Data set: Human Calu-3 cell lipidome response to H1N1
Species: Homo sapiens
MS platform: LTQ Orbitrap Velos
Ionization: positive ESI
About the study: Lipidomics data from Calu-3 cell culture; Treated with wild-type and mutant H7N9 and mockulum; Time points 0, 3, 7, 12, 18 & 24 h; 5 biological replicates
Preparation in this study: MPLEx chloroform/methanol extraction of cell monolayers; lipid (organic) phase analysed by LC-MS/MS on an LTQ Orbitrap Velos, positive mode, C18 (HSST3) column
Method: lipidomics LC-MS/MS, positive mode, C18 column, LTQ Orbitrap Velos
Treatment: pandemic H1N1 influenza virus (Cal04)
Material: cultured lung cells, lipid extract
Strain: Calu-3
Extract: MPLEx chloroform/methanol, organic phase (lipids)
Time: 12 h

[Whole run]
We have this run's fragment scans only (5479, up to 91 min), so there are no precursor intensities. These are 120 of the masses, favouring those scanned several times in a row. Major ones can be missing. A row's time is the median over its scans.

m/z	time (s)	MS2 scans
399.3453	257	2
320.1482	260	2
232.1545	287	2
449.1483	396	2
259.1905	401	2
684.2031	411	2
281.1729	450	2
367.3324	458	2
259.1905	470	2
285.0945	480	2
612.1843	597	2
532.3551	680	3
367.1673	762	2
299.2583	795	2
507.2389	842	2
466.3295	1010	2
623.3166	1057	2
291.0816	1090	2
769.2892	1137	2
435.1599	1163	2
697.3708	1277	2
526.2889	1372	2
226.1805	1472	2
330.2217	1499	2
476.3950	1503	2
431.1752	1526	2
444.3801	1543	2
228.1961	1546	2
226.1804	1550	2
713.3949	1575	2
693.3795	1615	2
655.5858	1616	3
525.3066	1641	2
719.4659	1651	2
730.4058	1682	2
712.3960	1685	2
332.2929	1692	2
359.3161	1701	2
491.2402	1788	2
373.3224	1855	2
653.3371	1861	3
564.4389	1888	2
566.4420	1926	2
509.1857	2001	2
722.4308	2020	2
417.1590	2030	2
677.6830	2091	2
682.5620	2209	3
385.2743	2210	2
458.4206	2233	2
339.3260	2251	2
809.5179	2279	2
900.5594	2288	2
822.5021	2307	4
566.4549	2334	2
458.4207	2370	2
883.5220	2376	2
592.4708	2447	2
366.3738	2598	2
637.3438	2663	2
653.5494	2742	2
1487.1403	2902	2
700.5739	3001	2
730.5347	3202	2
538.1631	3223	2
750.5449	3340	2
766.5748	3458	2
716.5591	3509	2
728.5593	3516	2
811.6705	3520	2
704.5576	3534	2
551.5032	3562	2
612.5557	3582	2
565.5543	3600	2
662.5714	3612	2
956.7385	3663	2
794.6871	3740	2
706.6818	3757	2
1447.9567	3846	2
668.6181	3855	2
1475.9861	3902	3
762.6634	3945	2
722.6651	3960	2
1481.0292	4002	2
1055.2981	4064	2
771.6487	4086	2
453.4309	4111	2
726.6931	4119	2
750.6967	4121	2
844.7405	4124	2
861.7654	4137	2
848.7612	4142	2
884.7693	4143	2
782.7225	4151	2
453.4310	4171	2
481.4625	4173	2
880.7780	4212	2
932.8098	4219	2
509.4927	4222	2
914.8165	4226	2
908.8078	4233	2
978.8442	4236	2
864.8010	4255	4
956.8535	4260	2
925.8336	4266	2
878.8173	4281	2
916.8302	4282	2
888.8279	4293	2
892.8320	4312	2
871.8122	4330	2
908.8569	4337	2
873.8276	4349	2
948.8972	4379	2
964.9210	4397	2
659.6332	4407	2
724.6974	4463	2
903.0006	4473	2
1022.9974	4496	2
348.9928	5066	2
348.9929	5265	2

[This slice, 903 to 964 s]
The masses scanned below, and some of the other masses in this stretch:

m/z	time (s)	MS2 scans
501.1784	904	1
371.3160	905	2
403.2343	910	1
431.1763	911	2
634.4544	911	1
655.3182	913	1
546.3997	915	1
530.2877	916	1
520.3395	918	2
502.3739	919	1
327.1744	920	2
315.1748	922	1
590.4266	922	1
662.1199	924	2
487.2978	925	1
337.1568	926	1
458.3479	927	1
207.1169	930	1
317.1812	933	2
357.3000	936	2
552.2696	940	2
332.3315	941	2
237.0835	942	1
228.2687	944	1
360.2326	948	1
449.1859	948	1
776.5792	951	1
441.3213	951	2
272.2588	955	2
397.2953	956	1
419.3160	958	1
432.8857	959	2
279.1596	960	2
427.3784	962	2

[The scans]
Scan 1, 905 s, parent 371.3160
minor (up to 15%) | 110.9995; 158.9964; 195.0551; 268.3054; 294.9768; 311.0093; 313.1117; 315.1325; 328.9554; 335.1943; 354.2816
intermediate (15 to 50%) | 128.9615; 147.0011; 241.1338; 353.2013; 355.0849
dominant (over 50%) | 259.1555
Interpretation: Composition C22H43O4+; not identified further. This scan alone may not settle the call. Much of the strong signal is not assigned to this ion.

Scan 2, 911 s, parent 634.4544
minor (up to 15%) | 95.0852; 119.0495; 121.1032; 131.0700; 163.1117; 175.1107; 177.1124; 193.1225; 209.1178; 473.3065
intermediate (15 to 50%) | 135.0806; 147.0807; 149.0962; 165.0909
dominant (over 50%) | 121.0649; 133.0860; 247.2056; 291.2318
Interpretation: [M+NH4]+ of C33H60O10; best candidate, uncertain: Nonoxynol-9, CCCCCCCCCc1ccc(OCCOCCOCCOCCOCCOCCOCCOCCOCCO)cc1. Estimated probability 0.51. Class: Phenol ethers.
Chance of each structure for C33H60O10 [M+NH4]+:
  Nonoxynol-9, CCCCCCCCCc1ccc(OCCOCCOCCOCCOCCOCCOCCOCCOCCO)cc1, p=0.51
  CCC(C)CCC(CC)c1ccc(OCCOCCOCCOCCOCCOCCOCCOCCOCCO)cc1, p=0.07
  CCC(C)CC(C)(CC)c1ccc(OCCOCCOCCOCCOCCOCCOCCOCCOCCO)cc1, p=0.06
  CCCCCCC(C)(C)c1ccc(OCCOCCOCCOCCOCCOCCOCCOCCOCCO)cc1, p=0.05
  other, p=0.31
Peak formulas, by exact mass:
  119.0495 = C8H7O+
  121.0649 = C8H9O+
  131.0700 = C6H11O3+
  133.0860 = C6H13O3+
  135.0806 = C9H11O+
  147.0807 = C10H11O+
  149.0962 = C10H13O+
  163.1117 = C11H15O+
  165.0909 = C10H13O2+
  177.1124 = C8H17O4+
  193.1225 = C12H17O2+
  209.1178 = C12H17O3+
  247.2056 = C17H27O+
  291.2318 = C19H31O2+

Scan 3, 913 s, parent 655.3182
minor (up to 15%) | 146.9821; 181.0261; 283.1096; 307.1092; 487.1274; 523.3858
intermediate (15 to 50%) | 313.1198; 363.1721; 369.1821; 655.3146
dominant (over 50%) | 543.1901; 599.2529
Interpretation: Neutral losses: C4H8 to 599.2529. Tentative formulas, best first: C40H44N2NaO5+, score 0.24. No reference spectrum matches.

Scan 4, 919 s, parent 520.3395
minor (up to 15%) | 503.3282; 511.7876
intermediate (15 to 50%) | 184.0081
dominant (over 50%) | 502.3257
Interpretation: Composition C26H51NO7P+; not identified further. This scan alone may not settle the call.

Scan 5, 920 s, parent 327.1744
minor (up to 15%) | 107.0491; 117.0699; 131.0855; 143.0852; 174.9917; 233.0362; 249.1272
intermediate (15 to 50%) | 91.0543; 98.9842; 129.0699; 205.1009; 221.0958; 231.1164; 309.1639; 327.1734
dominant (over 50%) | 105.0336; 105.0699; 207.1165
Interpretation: Ion C24H23O+, likely [M+H]+ of C24H22O; structure open. Estimated probability 0.78.
Peak formulas, by exact mass:
  91.0543 = C7H7+
  105.0336 = C7H5O+
  105.0699 = C8H9+
  107.0491 = C7H7O+
  117.0699 = C9H9+
  129.0699 = C10H9+ (loss of C14H14O)
  131.0855 = C10H11+ (loss of C14H12O)
  143.0852 = C11H11+ (loss of C13H12O)
  205.1009 = C16H13+ (loss of C8H10O)
  207.1165 = C16H15+ (loss of C8H8O)
  221.0958 = C16H13O+ (loss of C8H10)
  231.1164 = C18H15+ (loss of C6H8O)
  249.1272 = C18H17O+ (loss of C6H6)
  309.1639 = C24H21+ (loss of H2O)
  327.1734 = C24H23O+ precursor

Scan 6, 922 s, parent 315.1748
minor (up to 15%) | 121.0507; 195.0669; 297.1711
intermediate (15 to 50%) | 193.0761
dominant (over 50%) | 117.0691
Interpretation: By mass alone: 117.0691 C9H9+. Tentative formulas, best first: C23H23O+, score 0.47. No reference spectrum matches.

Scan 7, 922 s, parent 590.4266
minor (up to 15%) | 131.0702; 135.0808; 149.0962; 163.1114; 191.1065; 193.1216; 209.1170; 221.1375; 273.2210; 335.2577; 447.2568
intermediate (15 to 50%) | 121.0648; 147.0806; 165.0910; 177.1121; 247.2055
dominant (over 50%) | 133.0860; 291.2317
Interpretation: [M+NH4]+ of C31H56O9; a weak lead is CCCCCCCCCc1ccc(OCCOCCOCCOCCOCCOCCOCCOCCO)cc1 or something close to it. Estimated probability 0.52.
Chance of each structure for C31H56O9 [M+NH4]+:
  CCCCCCCCCc1ccc(OCCOCCOCCOCCOCCOCCOCCOCCO)cc1, p=0.32
  CCCCCCC(C)(C)c1ccc(OCCOCCOCCOCCOCCOCCOCCOCCO)cc1, p=0.06
  CCC(C)CCC(CC)c1ccc(OCCOCCOCCOCCOCCOCCOCCOCCO)cc1, p=0.04
  CCCCC(CCCC)c1ccc(OCCOCCOCCOCCOCCOCCOCCOCCO)cc1, p=0.04
  CCCCCC(C)(CC)c1ccc(OCCOCCOCCOCCOCCOCCOCCOCCO)cc1, p=0.03
  other, p=0.51
Peak formulas, by exact mass:
  121.0648 = C8H9O+
  131.0702 = C6H11O3+
  135.0808 = C9H11O+
  147.0806 = C10H11O+
  149.0962 = C10H13O+
  163.1114 = C11H15O+
  165.0910 = C10H13O2+
  209.1170 = C12H17O3+
  247.2055 = C17H27O+
  273.2210 = C19H29O+
  291.2317 = C19H31O2+
  447.2568 = C22H39O9+ (loss of C9H21N)

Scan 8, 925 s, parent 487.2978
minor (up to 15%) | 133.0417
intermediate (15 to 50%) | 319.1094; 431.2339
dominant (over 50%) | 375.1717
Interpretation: Ion C29H44O4P+, likely [M+H]+ of C29H43O4P; structure open. Estimated probability 0.77. Class: Organic phosphoric acids and derivatives.
Chance of each structure for C29H43O4P [M+H]+:
  CC(C)(C)c1cc2c(c(C(C)(C)C)c1)OP(=O)(O)Oc1c(cc(C(C)(C)C)cc1C(C)(C)C)C2, p=0.32
  other, p=0.68
Peak formulas, by exact mass:
  319.1094 = C17H20O4P+ (loss of C12H24)
  375.1717 = C21H28O4P+ (loss of C8H16)
  431.2339 = C25H36O4P+ (loss of C4H8)

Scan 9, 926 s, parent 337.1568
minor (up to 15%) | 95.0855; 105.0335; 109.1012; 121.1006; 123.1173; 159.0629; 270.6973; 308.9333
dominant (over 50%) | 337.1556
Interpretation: Best ion formula, uncertain: C19H26ClO3+. Estimated probability 0.57.
Chance of each structure for C19H25ClO3 [M+H]+:
  CC1(C)C2CCC(CCOC(=O)COc3ccc(Cl)cc3)C1C2, p=0.30
  CC1(C)C2CCC(CCC(Oc3ccc(Cl)cc3)C(=O)O)C1C2, p=0.05
  other, p=0.65
Peak formulas, by exact mass:
  95.0855 = C7H11+
  105.0335 = C7H5O+
  109.1012 = C8H13+
  121.1006 = C9H13+
  123.1173 = C9H15+
  337.1556 = C19H26ClO3+ precursor

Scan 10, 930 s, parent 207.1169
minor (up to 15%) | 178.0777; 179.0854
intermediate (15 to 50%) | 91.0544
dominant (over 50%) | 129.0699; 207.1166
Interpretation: Composition C16H15+; not identified further. Estimated probability 1.00.
Peak formulas, by exact mass:
  91.0544 = C7H7+ (loss of C9H8)
  129.0699 = C10H9+ (loss of C6H6)
  179.0854 = C14H11+ (loss of C2H4)
  207.1166 = C16H15+ precursor

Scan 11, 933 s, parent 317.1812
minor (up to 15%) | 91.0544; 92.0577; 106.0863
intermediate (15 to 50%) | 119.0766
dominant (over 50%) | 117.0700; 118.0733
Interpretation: By mass alone: 117.0700 C9H9+, 106.0863 C4H12NO2+, 91.0544 C7H7+. Formula: undetermined. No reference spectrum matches.

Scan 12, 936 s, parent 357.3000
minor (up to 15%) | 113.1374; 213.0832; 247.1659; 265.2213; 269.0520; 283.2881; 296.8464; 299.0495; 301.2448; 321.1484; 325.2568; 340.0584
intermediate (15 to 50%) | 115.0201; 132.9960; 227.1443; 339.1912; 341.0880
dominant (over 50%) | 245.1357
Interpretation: Composition C21H41O4+; not identified further. This scan alone may not settle the call. Much of the strong signal is not assigned to this ion.

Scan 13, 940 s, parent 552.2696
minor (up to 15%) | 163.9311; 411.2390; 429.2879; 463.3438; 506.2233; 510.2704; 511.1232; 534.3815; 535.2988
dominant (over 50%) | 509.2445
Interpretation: Composition C26H44NNaO8P+; not identified further. This scan alone may not settle the call. Much of the strong signal is not assigned to this ion.

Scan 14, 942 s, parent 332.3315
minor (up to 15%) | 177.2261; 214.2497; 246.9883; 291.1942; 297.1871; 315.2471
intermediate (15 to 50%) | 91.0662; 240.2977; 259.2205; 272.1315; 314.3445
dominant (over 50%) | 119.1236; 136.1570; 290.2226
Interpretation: Composition C23H42N+; not identified further. This scan alone may not settle the call.

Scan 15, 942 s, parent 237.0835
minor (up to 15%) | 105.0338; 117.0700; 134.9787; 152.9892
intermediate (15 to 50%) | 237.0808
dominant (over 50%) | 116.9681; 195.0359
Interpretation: Likely inorganic or metal-containing ion. Estimated probability 0.93.

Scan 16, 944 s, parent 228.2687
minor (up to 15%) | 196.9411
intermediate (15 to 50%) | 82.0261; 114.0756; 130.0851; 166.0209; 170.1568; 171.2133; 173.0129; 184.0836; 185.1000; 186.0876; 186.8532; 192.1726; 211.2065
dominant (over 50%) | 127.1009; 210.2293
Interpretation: Best ion formula, uncertain: C15H34N+. This scan alone may not settle the call. Much of the strong signal is not assigned to this ion.

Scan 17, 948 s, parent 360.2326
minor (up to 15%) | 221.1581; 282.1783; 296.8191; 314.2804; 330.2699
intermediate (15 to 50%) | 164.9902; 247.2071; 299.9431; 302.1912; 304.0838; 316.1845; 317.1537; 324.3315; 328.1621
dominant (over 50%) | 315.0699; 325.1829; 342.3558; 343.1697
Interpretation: Formula: undetermined. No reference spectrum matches.

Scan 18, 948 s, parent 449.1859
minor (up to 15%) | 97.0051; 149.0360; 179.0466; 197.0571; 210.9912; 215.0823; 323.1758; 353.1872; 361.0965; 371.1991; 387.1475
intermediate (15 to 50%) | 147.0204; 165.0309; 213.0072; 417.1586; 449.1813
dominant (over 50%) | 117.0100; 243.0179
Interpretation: Best ion formula, uncertain: C20H35O7P2+. Estimated probability 0.58.
Peak formulas, by exact mass:
  97.0051 = CH6O3P+
  147.0204 = C5H8O3P+
  149.0360 = C5H10O3P+
  165.0309 = C5H10O4P+
  179.0466 = C6H12O4P+
  210.9912 = C5H9O5P2+
  213.0072 = C5H11O5P2+
  243.0179 = C6H13O6P2+
  323.1758 = C18H28O3P+ (loss of C2H7O4P)
  353.1872 = C19H30O4P+ (loss of CH5O3P)
  361.0965 = C15H23O6P2+ (loss of C5H12O)
  387.1475 = C18H29O5P2+ (loss of C2H6O2)
  417.1586 = C19H31O6P2+ (loss of CH4O)
  449.1813 = C20H35O7P2+ precursor

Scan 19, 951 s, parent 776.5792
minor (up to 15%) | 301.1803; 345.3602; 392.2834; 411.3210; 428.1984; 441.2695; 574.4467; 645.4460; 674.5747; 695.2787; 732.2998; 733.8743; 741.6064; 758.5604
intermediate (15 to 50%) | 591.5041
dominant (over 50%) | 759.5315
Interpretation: Best ion formula, uncertain: C42H83NO9P+. This scan alone may not settle the call. Much of the strong signal is not assigned to this ion.

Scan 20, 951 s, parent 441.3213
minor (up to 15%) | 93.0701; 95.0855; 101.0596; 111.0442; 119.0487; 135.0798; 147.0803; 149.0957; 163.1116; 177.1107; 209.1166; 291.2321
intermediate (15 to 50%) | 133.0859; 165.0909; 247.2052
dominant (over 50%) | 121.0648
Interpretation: [M+H]+ of C25H44O6; a weak lead is CCCCCCCCCc1ccc(OCCOCCOCCOCCOCCO)cc1 or something close to it. Estimated probability 0.52. Class: Phenol ethers.
Chance of each structure for C25H44O6 [M+H]+:
  CCCCCCCCCc1ccc(OCCOCCOCCOCCOCCO)cc1, p=0.11
  CCCCCCC(C)(C)c1ccc(OCCOCCOCCOCCOCCO)cc1, p=0.09
  CCC(C)CCC(CC)c1ccc(OCCOCCOCCOCCOCCO)cc1, p=0.04
  other, p=0.76
Peak formulas, by exact mass:
  93.0701 = C7H9+
  111.0442 = C6H7O2+
  121.0648 = C8H9O+
  135.0798 = C9H11O+
  147.0803 = C10H11O+
  149.0957 = C10H13O+
  165.0909 = C10H13O2+
  209.1166 = C12H17O3+
  247.2052 = C17H27O+ (loss of C8H18O5)
  291.2321 = C19H31O2+ (loss of C6H14O4)

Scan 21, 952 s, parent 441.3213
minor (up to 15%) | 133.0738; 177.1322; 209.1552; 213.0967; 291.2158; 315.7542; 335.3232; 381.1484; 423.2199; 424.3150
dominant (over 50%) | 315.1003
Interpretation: Composition C25H45O6+; not identified further. This scan alone may not settle the call. Much of the strong signal is not assigned to this ion.

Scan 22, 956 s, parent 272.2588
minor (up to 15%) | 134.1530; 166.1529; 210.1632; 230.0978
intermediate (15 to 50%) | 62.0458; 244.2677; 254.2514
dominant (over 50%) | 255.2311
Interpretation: Composition C16H34NO2+; not identified further.

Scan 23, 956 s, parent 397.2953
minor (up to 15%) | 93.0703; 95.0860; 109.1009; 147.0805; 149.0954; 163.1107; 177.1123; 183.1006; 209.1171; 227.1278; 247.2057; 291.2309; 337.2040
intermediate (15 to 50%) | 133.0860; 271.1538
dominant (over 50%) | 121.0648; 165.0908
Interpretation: [M+H]+ of C23H40O5; a weak lead is nonoxynol 4, CCCCCCCCCc1ccc(OCCOCCOCCOCCO)cc1 or something close to it. Estimated probability 0.50.
Chance of each structure for C23H40O5 [M+H]+:
  nonoxynol 4, CCCCCCCCCc1ccc(OCCOCCOCCOCCO)cc1, p=0.06
  CCCCCCC(C)(C)c1ccc(OCCOCCOCCOCCO)cc1, p=0.06
  other, p=0.88
Peak formulas, by exact mass:
  93.0703 = C7H9+
  109.1009 = C8H13+
  121.0648 = C8H9O+
  147.0805 = C10H11O+
  165.0908 = C10H13O2+
  183.1006 = C10H15O3+
  209.1171 = C12H17O3+ (loss of C11H24O2)
  227.1278 = C12H19O4+ (loss of C11H22O)
  247.2057 = C17H27O+ (loss of C6H14O4)
  271.1538 = C14H23O5+ (loss of C9H18)
  291.2309 = C19H31O2+ (loss of C4H10O3)

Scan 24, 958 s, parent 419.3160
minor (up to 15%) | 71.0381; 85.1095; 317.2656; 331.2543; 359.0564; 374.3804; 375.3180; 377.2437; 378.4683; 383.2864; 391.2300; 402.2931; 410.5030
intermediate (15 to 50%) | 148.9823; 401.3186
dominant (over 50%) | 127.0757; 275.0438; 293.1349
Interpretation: Best ion formula, uncertain: C26H43O4+. This scan alone may not settle the call.

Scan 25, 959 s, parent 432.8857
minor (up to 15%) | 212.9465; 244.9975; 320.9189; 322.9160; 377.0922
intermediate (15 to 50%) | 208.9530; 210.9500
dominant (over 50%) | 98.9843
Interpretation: Likely inorganic or metal-containing ion. Estimated probability 0.80.

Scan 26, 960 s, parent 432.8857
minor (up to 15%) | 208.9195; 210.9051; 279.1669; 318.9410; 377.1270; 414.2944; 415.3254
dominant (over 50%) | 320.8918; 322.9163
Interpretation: Likely inorganic or metal-containing ion. Estimated probability 0.80.

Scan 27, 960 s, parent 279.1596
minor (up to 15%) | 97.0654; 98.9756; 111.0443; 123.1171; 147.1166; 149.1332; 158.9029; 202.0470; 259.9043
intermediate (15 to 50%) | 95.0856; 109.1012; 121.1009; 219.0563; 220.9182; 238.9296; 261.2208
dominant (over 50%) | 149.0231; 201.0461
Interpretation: Ion C16H23O4+, likely [M+H]+ of C16H22O4; structure open. Estimated probability 0.84. Class: Benzene and substituted derivatives. This scan alone may not settle the call.
Peak formulas, by exact mass:
  95.0856 = C7H11+ (loss of C9H12O4)
  97.0654 = C6H9O+ (loss of C10H14O3)
  109.1012 = C8H13+ (loss of C8H10O4)
  111.0443 = C6H7O2+ (loss of C10H16O2)
  121.1009 = C9H13+ (loss of C7H10O4)
  123.1171 = C9H15+ (loss of C7H8O4)
  147.1166 = C11H15+ (loss of C5H8O4)
  149.0231 = C8H5O3+ (loss of C8H18O)
  149.1332 = C11H17+ (loss of C5H6O4)

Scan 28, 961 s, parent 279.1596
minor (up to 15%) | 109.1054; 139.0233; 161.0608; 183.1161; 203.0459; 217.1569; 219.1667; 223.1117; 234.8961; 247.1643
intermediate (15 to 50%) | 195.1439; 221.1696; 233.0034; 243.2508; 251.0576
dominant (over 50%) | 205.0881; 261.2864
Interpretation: Composition C16H23O4+; not identified further. This scan alone may not settle the call. Much of the strong signal is not assigned to this ion.

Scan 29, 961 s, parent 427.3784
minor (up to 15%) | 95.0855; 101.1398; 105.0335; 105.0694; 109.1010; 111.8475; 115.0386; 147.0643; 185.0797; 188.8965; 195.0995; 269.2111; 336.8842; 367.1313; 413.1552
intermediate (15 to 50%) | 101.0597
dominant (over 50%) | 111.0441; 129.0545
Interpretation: Ion C26H51O4+, likely [M+H]+ of C26H50O4; structure open. Estimated probability 0.98. Class: Fatty Acyls.
Chance of each structure for C26H50O4 [M+H]+:
  bis(8-methylnonyl) hexanedioate, CC(C)CCCCCCCOC(=O)CCCCC(=O)OCCCCCCCC(C)C, p=0.21
  didecyl hexanedioate, CCCCCCCCCCOC(=O)CCCCC(=O)OCCCCCCCCCC, p=0.08
  bis(5-methyl-2-propan-2-ylhexyl) hexanedioate, CC(C)CCC(COC(=O)CCCCC(=O)OCC(CCC(C)C)C(C)C)C(C)C, p=0.03
  other, p=0.68
Peak formulas, by exact mass:
  95.0855 = C7H11+
  101.0597 = C5H9O2+
  105.0335 = C7H5O+
  109.1010 = C8H13+
  111.0441 = C6H7O2+
  129.0545 = C6H9O3+
  147.0643 = C6H11O4+
  269.2111 = C16H29O3+ (loss of C10H22O)

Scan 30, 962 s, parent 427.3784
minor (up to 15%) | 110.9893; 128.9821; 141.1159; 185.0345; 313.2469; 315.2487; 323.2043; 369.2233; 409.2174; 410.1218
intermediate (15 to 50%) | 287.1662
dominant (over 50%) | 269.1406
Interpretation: Composition C26H51O4+; not identified further. This scan alone may not settle the call. Much of the strong signal is not assigned to this ion.

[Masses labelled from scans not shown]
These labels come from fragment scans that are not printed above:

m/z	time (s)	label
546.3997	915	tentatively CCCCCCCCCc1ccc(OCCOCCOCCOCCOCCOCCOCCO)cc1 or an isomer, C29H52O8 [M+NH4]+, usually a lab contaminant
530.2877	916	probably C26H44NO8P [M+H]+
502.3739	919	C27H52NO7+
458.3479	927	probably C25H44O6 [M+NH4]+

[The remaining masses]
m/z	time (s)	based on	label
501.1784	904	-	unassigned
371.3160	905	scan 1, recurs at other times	probably C22H43O4+ (the spectrum may be mixed) (perhaps background, or a peak's tail)
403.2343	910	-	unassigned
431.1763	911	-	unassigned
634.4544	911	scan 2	tentatively Nonoxynol-9, C33H60O10 [M+NH4]+, usually a lab contaminant
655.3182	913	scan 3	unassigned
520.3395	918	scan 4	probably C26H51NO7P+
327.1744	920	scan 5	probably C24H22O [M+H]+
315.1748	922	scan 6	unassigned
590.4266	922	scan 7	tentatively CCCCCCCCCc1ccc(OCCOCCOCCOCCOCCOCCOCCOCCO)cc1 or an isomer, C31H56O9 [M+NH4]+, usually a lab contaminant
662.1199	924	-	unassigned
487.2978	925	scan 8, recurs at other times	probably C29H43O4P [M+H]+ (perhaps background, or a peak's tail)
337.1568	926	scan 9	tentatively C19H26ClO3+
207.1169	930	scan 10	C16H15+
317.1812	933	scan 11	unassigned
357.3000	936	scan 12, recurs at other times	probably C21H41O4+ (the spectrum may be mixed) (perhaps background, or a peak's tail)
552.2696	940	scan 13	probably C26H44NNaO8P+ (the spectrum may be mixed)
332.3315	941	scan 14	probably C23H42N+
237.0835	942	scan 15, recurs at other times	probably an inorganic or metal-containing ion (perhaps background, or a peak's tail)
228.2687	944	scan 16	tentatively C15H34N+ (the spectrum may be mixed)
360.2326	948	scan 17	unassigned
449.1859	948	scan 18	tentatively C20H35O7P2+
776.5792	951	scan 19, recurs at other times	tentatively C42H83NO9P+ (the spectrum may be mixed) (perhaps background, or a peak's tail)
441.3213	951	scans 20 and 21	tentatively CCCCCCCCCc1ccc(OCCOCCOCCOCCOCCO)cc1 or an isomer, C25H44O6 [M+H]+, usually a lab contaminant
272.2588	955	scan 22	probably C16H34NO2+
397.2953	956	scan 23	tentatively nonoxynol 4 or an isomer, C23H40O5 [M+H]+, usually a lab contaminant
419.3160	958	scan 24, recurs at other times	tentatively C26H43O4+ (perhaps background, or a peak's tail)
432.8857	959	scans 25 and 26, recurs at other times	probably an inorganic or metal-containing ion (perhaps background, or a peak's tail)
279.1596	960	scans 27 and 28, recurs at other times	probably C16H22O4 [M+H]+ (perhaps background, or a peak's tail)
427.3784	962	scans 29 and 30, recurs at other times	probably C26H50O4 [M+H]+ (perhaps background, or a peak's tail)